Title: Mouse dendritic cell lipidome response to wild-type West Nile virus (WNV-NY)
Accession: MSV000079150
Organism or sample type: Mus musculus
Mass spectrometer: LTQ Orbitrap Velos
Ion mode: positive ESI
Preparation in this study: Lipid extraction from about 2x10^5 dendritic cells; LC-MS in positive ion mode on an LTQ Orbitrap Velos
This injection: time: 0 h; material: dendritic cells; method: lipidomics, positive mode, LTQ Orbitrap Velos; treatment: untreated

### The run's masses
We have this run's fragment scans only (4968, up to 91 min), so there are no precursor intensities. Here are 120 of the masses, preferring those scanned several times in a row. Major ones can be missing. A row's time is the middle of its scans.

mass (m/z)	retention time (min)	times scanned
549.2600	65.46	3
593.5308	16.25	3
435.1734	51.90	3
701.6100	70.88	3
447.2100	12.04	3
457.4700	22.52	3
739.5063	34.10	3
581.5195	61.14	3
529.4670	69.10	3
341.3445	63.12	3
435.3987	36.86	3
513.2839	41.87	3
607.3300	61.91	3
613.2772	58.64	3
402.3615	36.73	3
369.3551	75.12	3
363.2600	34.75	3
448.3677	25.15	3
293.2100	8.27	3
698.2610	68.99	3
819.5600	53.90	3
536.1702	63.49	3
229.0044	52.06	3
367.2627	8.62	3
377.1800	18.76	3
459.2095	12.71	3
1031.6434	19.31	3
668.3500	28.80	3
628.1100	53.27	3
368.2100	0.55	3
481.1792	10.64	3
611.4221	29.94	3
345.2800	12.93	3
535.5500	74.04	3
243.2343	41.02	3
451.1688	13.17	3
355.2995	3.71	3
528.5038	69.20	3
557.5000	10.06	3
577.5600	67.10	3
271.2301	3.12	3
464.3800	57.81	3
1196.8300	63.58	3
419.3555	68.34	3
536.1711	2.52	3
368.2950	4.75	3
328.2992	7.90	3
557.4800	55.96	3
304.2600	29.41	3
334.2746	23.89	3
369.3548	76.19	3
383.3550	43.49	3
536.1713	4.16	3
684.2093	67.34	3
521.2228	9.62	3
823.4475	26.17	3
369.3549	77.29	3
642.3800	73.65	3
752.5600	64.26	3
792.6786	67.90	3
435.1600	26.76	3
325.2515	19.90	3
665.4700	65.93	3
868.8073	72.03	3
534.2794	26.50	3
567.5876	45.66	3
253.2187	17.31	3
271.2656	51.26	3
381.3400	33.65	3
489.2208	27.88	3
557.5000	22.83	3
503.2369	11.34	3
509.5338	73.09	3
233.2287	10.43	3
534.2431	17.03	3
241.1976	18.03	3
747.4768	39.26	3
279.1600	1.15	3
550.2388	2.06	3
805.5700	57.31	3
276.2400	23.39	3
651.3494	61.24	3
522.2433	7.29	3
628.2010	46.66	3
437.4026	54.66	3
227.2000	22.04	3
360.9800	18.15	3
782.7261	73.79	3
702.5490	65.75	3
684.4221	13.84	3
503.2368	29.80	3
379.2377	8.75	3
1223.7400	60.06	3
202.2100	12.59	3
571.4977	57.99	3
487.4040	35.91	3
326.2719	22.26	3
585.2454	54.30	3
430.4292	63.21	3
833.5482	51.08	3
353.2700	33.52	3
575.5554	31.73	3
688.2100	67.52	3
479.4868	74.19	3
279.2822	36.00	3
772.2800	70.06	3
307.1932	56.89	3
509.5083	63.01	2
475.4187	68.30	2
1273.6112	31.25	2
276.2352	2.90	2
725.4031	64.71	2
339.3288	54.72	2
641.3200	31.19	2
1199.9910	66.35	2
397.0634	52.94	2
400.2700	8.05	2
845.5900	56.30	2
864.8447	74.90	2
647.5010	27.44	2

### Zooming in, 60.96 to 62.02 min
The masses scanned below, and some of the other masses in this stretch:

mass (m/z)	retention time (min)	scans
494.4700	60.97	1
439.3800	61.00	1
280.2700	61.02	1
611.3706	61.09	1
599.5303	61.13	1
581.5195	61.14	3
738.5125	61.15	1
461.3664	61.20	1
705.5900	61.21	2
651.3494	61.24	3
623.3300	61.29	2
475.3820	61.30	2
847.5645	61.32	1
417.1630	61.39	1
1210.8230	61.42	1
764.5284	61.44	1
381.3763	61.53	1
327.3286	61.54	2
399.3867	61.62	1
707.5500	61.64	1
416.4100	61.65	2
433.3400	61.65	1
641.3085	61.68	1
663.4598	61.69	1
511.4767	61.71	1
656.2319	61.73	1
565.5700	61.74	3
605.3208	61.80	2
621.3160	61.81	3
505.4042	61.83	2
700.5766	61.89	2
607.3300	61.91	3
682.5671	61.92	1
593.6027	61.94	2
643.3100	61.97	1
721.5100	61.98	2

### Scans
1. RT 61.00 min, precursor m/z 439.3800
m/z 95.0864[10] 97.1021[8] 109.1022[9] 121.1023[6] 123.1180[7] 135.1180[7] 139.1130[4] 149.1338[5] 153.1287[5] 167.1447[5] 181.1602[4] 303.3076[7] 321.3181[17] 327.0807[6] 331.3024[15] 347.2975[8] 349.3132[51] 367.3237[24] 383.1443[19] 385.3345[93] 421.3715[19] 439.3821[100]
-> Low-mass fragments fit 153.1287 C10H17O+, 149.1338 C11H17+, 135.1180 C10H15+, 123.1180 C9H15+, 121.1023 C9H13+, 109.1022 C8H13+, 97.1021 C7H13+, 95.0864 C7H11+.

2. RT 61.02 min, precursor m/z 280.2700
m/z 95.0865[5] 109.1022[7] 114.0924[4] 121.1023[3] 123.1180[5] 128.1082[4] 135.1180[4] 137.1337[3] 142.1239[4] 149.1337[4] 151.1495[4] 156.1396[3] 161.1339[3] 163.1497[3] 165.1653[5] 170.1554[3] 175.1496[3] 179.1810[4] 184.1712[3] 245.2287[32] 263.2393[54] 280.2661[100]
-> Not annotated.

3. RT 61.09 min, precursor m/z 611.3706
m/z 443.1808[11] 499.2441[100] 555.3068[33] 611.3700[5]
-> Tentative composition C40H52O3P+. Class: Benzene and substituted derivatives.
Fragment ions:
- m/z 443.1808 C28H28O3P+ (C12H24 lost)
- m/z 499.2441 C32H36O3P+ (C8H16 lost)
- m/z 555.3068 C36H44O3P+ (C4H8 lost)
- m/z 611.3700 precursor
Ranked candidates for C40H51O3P [M+H]+:
- CC(C)(C)c1ccc(OP(Oc2ccc(-c3ccccc3)cc2)Oc2ccc(C(C)(C)C)cc2C(C)(C)C)c(C(C)(C)C)c1 (in silico), p=10%
- something else, p=90%

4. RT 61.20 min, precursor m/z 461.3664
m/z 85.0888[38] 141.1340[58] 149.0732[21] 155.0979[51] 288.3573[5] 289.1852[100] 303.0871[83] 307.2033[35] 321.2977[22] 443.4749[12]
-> Tentative composition C29H49O4+. This scan alone may not settle the call. Much of the strong signal is not assigned to this ion.

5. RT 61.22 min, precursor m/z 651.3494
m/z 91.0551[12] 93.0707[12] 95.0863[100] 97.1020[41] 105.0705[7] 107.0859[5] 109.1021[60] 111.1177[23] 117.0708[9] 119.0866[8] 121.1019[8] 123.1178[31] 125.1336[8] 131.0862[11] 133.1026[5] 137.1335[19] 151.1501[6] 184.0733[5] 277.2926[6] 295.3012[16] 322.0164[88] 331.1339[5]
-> Low-mass fragments fit 151.1501 C11H19+, 137.1335 C10H17+, 131.0862 C10H11+, 125.1336 C9H17+, 123.1178 C9H15+, 121.1019 C9H13+, 119.0866 C9H11+, 117.0708 C9H9+, 111.1177 C8H15+, 109.1021 C8H13+, 105.0705 C8H9+, 97.1020 C7H13+, 95.0863 C7H11+, 93.0707 C7H9+, 91.0551 C7H7+. Tentative formulas, best first: C40H47N2O6+, score 0.09.

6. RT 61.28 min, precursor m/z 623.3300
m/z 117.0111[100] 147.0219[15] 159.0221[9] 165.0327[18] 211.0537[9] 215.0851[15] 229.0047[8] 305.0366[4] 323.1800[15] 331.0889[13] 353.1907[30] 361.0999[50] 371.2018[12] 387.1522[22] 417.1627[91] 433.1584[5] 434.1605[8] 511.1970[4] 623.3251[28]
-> Tentative formulas, best first: C33H53O7P2+, score 0.25.

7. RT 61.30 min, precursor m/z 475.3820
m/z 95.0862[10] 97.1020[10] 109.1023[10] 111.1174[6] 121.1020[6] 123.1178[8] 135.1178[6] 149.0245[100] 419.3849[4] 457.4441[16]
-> Likely formula C30H50O4 ([M+H]+, ion C30H51O4+). Class: Benzene and substituted derivatives.
Fragment ions:
- m/z 95.0862 C7H11+
- m/z 97.1020 C7H13+
- m/z 109.1023 C8H13+
- m/z 111.1174 C8H15+
- m/z 121.1020 C9H13+
- m/z 123.1178 C9H15+
- m/z 135.1178 C10H15+
- m/z 149.0245 C8H5O3+

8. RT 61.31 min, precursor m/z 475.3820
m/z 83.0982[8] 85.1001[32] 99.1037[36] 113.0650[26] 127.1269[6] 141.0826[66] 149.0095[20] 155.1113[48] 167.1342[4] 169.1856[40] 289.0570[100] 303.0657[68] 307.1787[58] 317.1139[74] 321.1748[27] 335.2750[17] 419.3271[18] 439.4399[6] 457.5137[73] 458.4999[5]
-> The ion is C30H51O4+. This scan alone may not settle the call. Much of the strong signal is not assigned to this ion.

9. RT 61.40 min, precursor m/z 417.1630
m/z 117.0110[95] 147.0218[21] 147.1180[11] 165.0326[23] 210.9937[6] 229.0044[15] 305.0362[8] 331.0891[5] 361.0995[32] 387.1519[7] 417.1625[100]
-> [M+H]+ of C19H30O6P2; a weak lead is CC(C)(C)c1ccc(OP2OCC3(COP(O)OC3)CO2)c(C(C)(C)C)c1 or something close to it.
Fragment ions:
- m/z 147.0218 C5H8O3P+
- m/z 147.1180 C11H15+
- m/z 210.9937 C5H9O5P2+
- m/z 229.0044 C5H11O6P2+ (C14H20 lost)
- m/z 305.0362 C11H15O6P2+ (C8H16 lost)
- m/z 331.0891 C14H21O5P2+ (C5H10O lost)
- m/z 361.0995 C15H23O6P2+ (C4H8 lost)
- m/z 387.1519 C18H29O5P2+ (CH2O lost)
- m/z 417.1625 precursor
Ranked candidates for C19H30O6P2 [M+H]+:
- CC(C)(C)c1ccc(OP2OCC3(COP(O)OC3)CO2)c(C(C)(C)C)c1, p=35%
- CC(C)(C)c1cccc(C(C)(C)C)c1OP1OCC2(COP(O)OC2)CO1 (in silico), p=3%
- something else, p=62%

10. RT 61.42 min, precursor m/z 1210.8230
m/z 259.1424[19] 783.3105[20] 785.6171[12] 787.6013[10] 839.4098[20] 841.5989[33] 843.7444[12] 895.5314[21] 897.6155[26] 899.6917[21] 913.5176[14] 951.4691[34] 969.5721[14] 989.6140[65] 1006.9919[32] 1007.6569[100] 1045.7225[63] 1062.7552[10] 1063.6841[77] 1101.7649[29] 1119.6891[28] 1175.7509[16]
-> Likely formula C61H109N11O12 ([M+Na]+, ion C61H109N11NaO12+).
Fragment ions:
- m/z 259.1424 C10H19N4O4+
- m/z 913.5176 C42H70N10NaO11+
- m/z 969.5721 C47H78N8NaO12+
- m/z 1063.6841 C55H92N8NaO11+ (C6H17N3O lost)
Ranked candidates for C61H109N11O12 [M+Na]+:
- Cyclosporin B, CC=CCC(C)C(O)C1C(=O)NC(C)C(=O)N(C)CC(=O)N(C)C(CC(C)C)C(=O)NC(C(C)C)C(=O)N(C)C(CC(C)C)C(=O)NC(C)C(=O)NC(C)C(=O)N(C)C(CC(C)C)C(=O)N(C)C(CC(C)C)C(=O)N(C)C(C(C)C)C(=O)N1C, p=7%
- Cyclosporin E, CC=CCC(C)C(O)C1C(=O)NC(CC)C(=O)N(C)CC(=O)N(C)C(CC(C)C)C(=O)NC(C(C)C)C(=O)N(C)C(CC(C)C)C(=O)NC(C)C(=O)NC(C)C(=O)N(C)C(CC(C)C)C(=O)N(C)C(CC(C)C)C(=O)NC(C(C)C)C(=O)N1C, p=5%
- something else, p=88%

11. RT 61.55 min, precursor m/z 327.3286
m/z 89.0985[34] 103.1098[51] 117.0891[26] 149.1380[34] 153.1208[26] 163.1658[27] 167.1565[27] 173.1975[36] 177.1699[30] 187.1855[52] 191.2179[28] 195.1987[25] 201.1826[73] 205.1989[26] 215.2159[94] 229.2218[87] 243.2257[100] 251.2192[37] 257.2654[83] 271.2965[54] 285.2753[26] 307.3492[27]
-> The ion is C21H43O2+. This scan alone may not settle the call. Much of the strong signal is not assigned to this ion.

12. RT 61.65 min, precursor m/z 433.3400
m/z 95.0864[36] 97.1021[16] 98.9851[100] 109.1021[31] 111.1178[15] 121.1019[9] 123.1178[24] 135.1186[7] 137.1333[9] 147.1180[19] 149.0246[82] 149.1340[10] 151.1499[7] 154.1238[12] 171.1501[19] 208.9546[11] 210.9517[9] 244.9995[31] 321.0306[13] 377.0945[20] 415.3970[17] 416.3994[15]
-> Low-mass fragments fit 154.1238 C9H16NO+, 151.1499 C11H19+, 149.1340 C11H17+, 147.1180 C11H15+, 137.1333 C10H17+, 135.1186 C10H15+, 123.1178 C9H15+, 121.1019 C9H13+, 111.1178 C8H15+, 109.1021 C8H13+, 97.1021 C7H13+, 95.0864 C7H11+.

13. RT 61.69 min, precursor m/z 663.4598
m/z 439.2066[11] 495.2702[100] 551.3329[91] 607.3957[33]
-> [M+H]+ of C42H63O4P, probably Tris(2,4-di-tert-butylphenyl)phosphate, CC(C)(C)c1ccc(OP(=O)(Oc2ccc(C(C)(C)C)cc2C(C)(C)C)Oc2ccc(C(C)(C)C)cc2C(C)(C)C)c(C(C)(C)C)c1.
Fragment ions:
- m/z 439.2066 C26H32O4P+
- m/z 495.2702 C30H40O4P+ (C12H24 lost)
- m/z 551.3329 C34H48O4P+ (C8H16 lost)
- m/z 607.3957 C38H56O4P+ (C4H8 lost)
Ranked candidates for C42H63O4P [M+H]+:
- Tris(2,4-di-tert-butylphenyl)phosphate, CC(C)(C)c1ccc(OP(=O)(Oc2ccc(C(C)(C)C)cc2C(C)(C)C)Oc2ccc(C(C)(C)C)cc2C(C)(C)C)c(C(C)(C)C)c1, p=80%
- tris(3,5-ditert-butylphenyl) phosphate, CC(C)(C)c1cc(OP(=O)(Oc2cc(C(C)(C)C)cc(C(C)(C)C)c2)Oc2cc(C(C)(C)C)cc(C(C)(C)C)c2)cc(C(C)(C)C)c1, p=4%
- something else, p=16%

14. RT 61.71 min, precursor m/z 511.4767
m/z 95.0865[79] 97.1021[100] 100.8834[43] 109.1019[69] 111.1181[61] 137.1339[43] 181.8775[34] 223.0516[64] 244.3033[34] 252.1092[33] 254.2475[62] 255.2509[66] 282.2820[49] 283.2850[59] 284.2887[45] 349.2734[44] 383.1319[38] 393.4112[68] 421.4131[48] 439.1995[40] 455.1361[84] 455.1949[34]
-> The ion is C32H63O4+.

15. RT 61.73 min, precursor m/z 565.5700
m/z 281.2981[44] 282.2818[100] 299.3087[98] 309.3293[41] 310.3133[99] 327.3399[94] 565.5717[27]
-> [M+H]+ of C36H72N2O2; probably N-[2-(hexadecanoylamino)ethyl]octadecanamide, CCCCCCCCCCCCCCCCCC(=O)NCCNC(=O)CCCCCCCCCCCCCCC or a near isomer.
Fragment ions:
- m/z 281.2981 C18H37N2+
- m/z 282.2818 C18H36NO+
- m/z 299.3087 C18H39N2O+
- m/z 309.3293 C20H41N2+
- m/z 310.3133 C20H40NO+
- m/z 327.3399 C20H43N2O+
- m/z 565.5717 precursor

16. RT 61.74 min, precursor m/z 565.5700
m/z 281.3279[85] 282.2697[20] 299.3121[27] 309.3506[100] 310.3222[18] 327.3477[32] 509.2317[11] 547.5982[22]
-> The ion is C36H73N2O2+. This scan alone may not settle the call.

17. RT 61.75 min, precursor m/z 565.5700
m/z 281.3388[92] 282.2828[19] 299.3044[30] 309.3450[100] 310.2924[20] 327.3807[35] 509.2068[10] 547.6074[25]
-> The ion is C36H73N2O2+. This scan alone may not settle the call. Much of the strong signal is not assigned to this ion.

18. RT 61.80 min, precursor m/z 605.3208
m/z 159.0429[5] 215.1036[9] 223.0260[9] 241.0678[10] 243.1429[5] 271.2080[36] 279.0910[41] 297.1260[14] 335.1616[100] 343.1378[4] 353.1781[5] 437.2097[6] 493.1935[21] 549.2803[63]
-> The ion is C33H51O6P2+. This scan alone may not settle the call.

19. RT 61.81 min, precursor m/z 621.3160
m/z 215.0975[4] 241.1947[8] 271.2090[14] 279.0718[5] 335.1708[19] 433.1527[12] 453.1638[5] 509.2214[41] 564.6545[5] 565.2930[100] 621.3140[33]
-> The ion is C33H51O7P2+. This scan alone may not settle the call.

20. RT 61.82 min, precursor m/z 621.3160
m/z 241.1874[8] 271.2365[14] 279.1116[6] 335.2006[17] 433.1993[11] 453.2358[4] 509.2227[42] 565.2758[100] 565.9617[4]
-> The ion is C33H51O7P2+. This scan alone may not settle the call. Much of the strong signal is not assigned to this ion.

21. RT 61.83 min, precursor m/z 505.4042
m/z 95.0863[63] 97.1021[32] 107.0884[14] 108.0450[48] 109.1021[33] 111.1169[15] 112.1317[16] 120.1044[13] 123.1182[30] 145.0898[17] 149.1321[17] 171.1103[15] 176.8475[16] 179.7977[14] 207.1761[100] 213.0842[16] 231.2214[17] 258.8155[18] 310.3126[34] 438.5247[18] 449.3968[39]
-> Low-mass fragments fit 123.1182 C9H15+, 109.1021 C8H13+, 97.1021 C7H13+, 95.0863 C7H11+. Tentative formulas, best first: C30H53N2O4+, score 0.27.

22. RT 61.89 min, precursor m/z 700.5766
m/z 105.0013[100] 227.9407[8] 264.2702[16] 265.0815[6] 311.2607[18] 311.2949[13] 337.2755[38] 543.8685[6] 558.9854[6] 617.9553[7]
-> Tentative composition C40H78NO8+. This scan alone may not settle the call. Much of the strong signal is not assigned to this ion.

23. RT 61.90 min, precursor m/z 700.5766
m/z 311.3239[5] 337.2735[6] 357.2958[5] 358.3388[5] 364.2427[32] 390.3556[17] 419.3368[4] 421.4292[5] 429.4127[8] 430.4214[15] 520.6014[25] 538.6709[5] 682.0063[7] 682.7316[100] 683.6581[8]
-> Tentative composition C40H78NO8+. This scan alone may not settle the call. Much of the strong signal is not assigned to this ion.

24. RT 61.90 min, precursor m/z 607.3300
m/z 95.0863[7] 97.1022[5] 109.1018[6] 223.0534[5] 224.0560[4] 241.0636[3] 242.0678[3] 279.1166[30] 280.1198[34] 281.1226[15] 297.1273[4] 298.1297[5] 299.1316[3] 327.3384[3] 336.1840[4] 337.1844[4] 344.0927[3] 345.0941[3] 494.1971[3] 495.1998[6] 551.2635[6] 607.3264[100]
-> Low-mass fragments fit 109.1018 C8H13+, 97.1022 C7H13+, 95.0863 C7H11+.

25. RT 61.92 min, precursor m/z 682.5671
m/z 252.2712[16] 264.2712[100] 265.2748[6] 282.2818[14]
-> Likely the lipid HexCer 34:1;O2 (C40H77NO8, [M+H-H2O]+).
Fragment ions:
- m/z 252.2712 C17H34N+
- m/z 264.2712 C18H34N+
- m/z 282.2818 C18H36NO+

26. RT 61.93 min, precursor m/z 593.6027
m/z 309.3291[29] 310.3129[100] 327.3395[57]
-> [M+H]+ of C38H76N2O2; probably CCCCCCCCCCCCCCCCCC(=O)NCCNC(=O)CCCCCCCCCCCCCCCCC or a near isomer.
Fragment ions:
- m/z 309.3291 C20H41N2+
- m/z 310.3129 C20H40NO+
- m/z 327.3395 C20H43N2O+

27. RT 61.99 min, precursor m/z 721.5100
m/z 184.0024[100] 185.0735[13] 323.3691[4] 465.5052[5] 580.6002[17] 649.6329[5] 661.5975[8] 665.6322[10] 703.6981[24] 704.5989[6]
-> Tentative composition C40H74KO8+. Another ion of the same compound would help confirm this.
Fragment ions:
- m/z 184.0024 C7H4O6+•
- m/z 185.0735 C11H14K+
- m/z 323.3691 C23H47+
- m/z 465.5052 C32H65O+

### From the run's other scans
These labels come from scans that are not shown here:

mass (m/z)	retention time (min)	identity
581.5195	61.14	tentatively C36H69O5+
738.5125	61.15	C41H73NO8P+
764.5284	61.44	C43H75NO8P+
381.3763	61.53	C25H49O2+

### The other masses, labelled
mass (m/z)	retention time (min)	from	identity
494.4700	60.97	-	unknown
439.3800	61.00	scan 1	unknown
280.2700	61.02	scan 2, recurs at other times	unknown (perhaps background, or a peak's tail)
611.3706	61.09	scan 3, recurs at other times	tentatively C40H52O3P+ (perhaps background, or a peak's tail)
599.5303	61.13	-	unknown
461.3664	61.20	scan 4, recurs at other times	tentatively C29H49O4+ (the spectrum may be mixed) (perhaps background, or a peak's tail)
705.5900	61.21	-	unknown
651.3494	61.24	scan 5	unknown
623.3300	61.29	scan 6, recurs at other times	unknown (perhaps background, or a peak's tail)
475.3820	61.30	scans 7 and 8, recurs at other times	probably C30H50O4 [M+H]+ (perhaps background, or a peak's tail)
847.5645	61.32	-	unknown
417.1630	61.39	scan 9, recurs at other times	tentatively CC(C)(C)c1ccc(OP2OCC3(COP(O)OC3)CO2)c(C(C)(C)C)c1 or an isomer, C19H30O6P2 [M+H]+, usually a lab contaminant (perhaps background, or a peak's tail)
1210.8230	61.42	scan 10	probably C61H109N11O12 [M+Na]+
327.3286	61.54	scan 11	probably C21H43O2+ (the spectrum may be mixed)
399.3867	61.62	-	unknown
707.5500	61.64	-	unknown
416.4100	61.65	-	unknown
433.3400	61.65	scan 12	unknown
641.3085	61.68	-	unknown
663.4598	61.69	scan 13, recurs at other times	likely Tris(2,4-di-tert-butylphenyl)phosphate, C42H63O4P [M+H]+, usually a lab contaminant (perhaps background, or a peak's tail)
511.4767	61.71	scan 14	probably C32H63O4+
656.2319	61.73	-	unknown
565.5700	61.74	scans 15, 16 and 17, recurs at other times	likely N-[2-(hexadecanoylamino)ethyl]octadecanamide or an isomer, C36H72N2O2 [M+H]+, usually a lab contaminant (perhaps background, or a peak's tail)
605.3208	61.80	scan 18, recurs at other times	probably C33H51O6P2+ (perhaps background, or a peak's tail)
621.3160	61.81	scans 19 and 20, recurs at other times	probably C33H51O7P2+ (perhaps background, or a peak's tail)
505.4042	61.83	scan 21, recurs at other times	unknown (perhaps background, or a peak's tail)
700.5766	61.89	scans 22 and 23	tentatively C40H78NO8+ (the spectrum may be mixed)
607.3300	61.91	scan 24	unknown
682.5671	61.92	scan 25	likely HexCer 34:1;O2, C40H77NO8 [M+H-H2O]+
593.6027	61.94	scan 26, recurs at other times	likely CCCCCCCCCCCCCCCCCC(=O)NCCNC(=O)CCCCCCCCCCCCCCCCC or an isomer, C38H76N2O2 [M+H]+, usually a lab contaminant (perhaps background, or a peak's tail)
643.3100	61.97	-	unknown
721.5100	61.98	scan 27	tentatively C40H74KO8+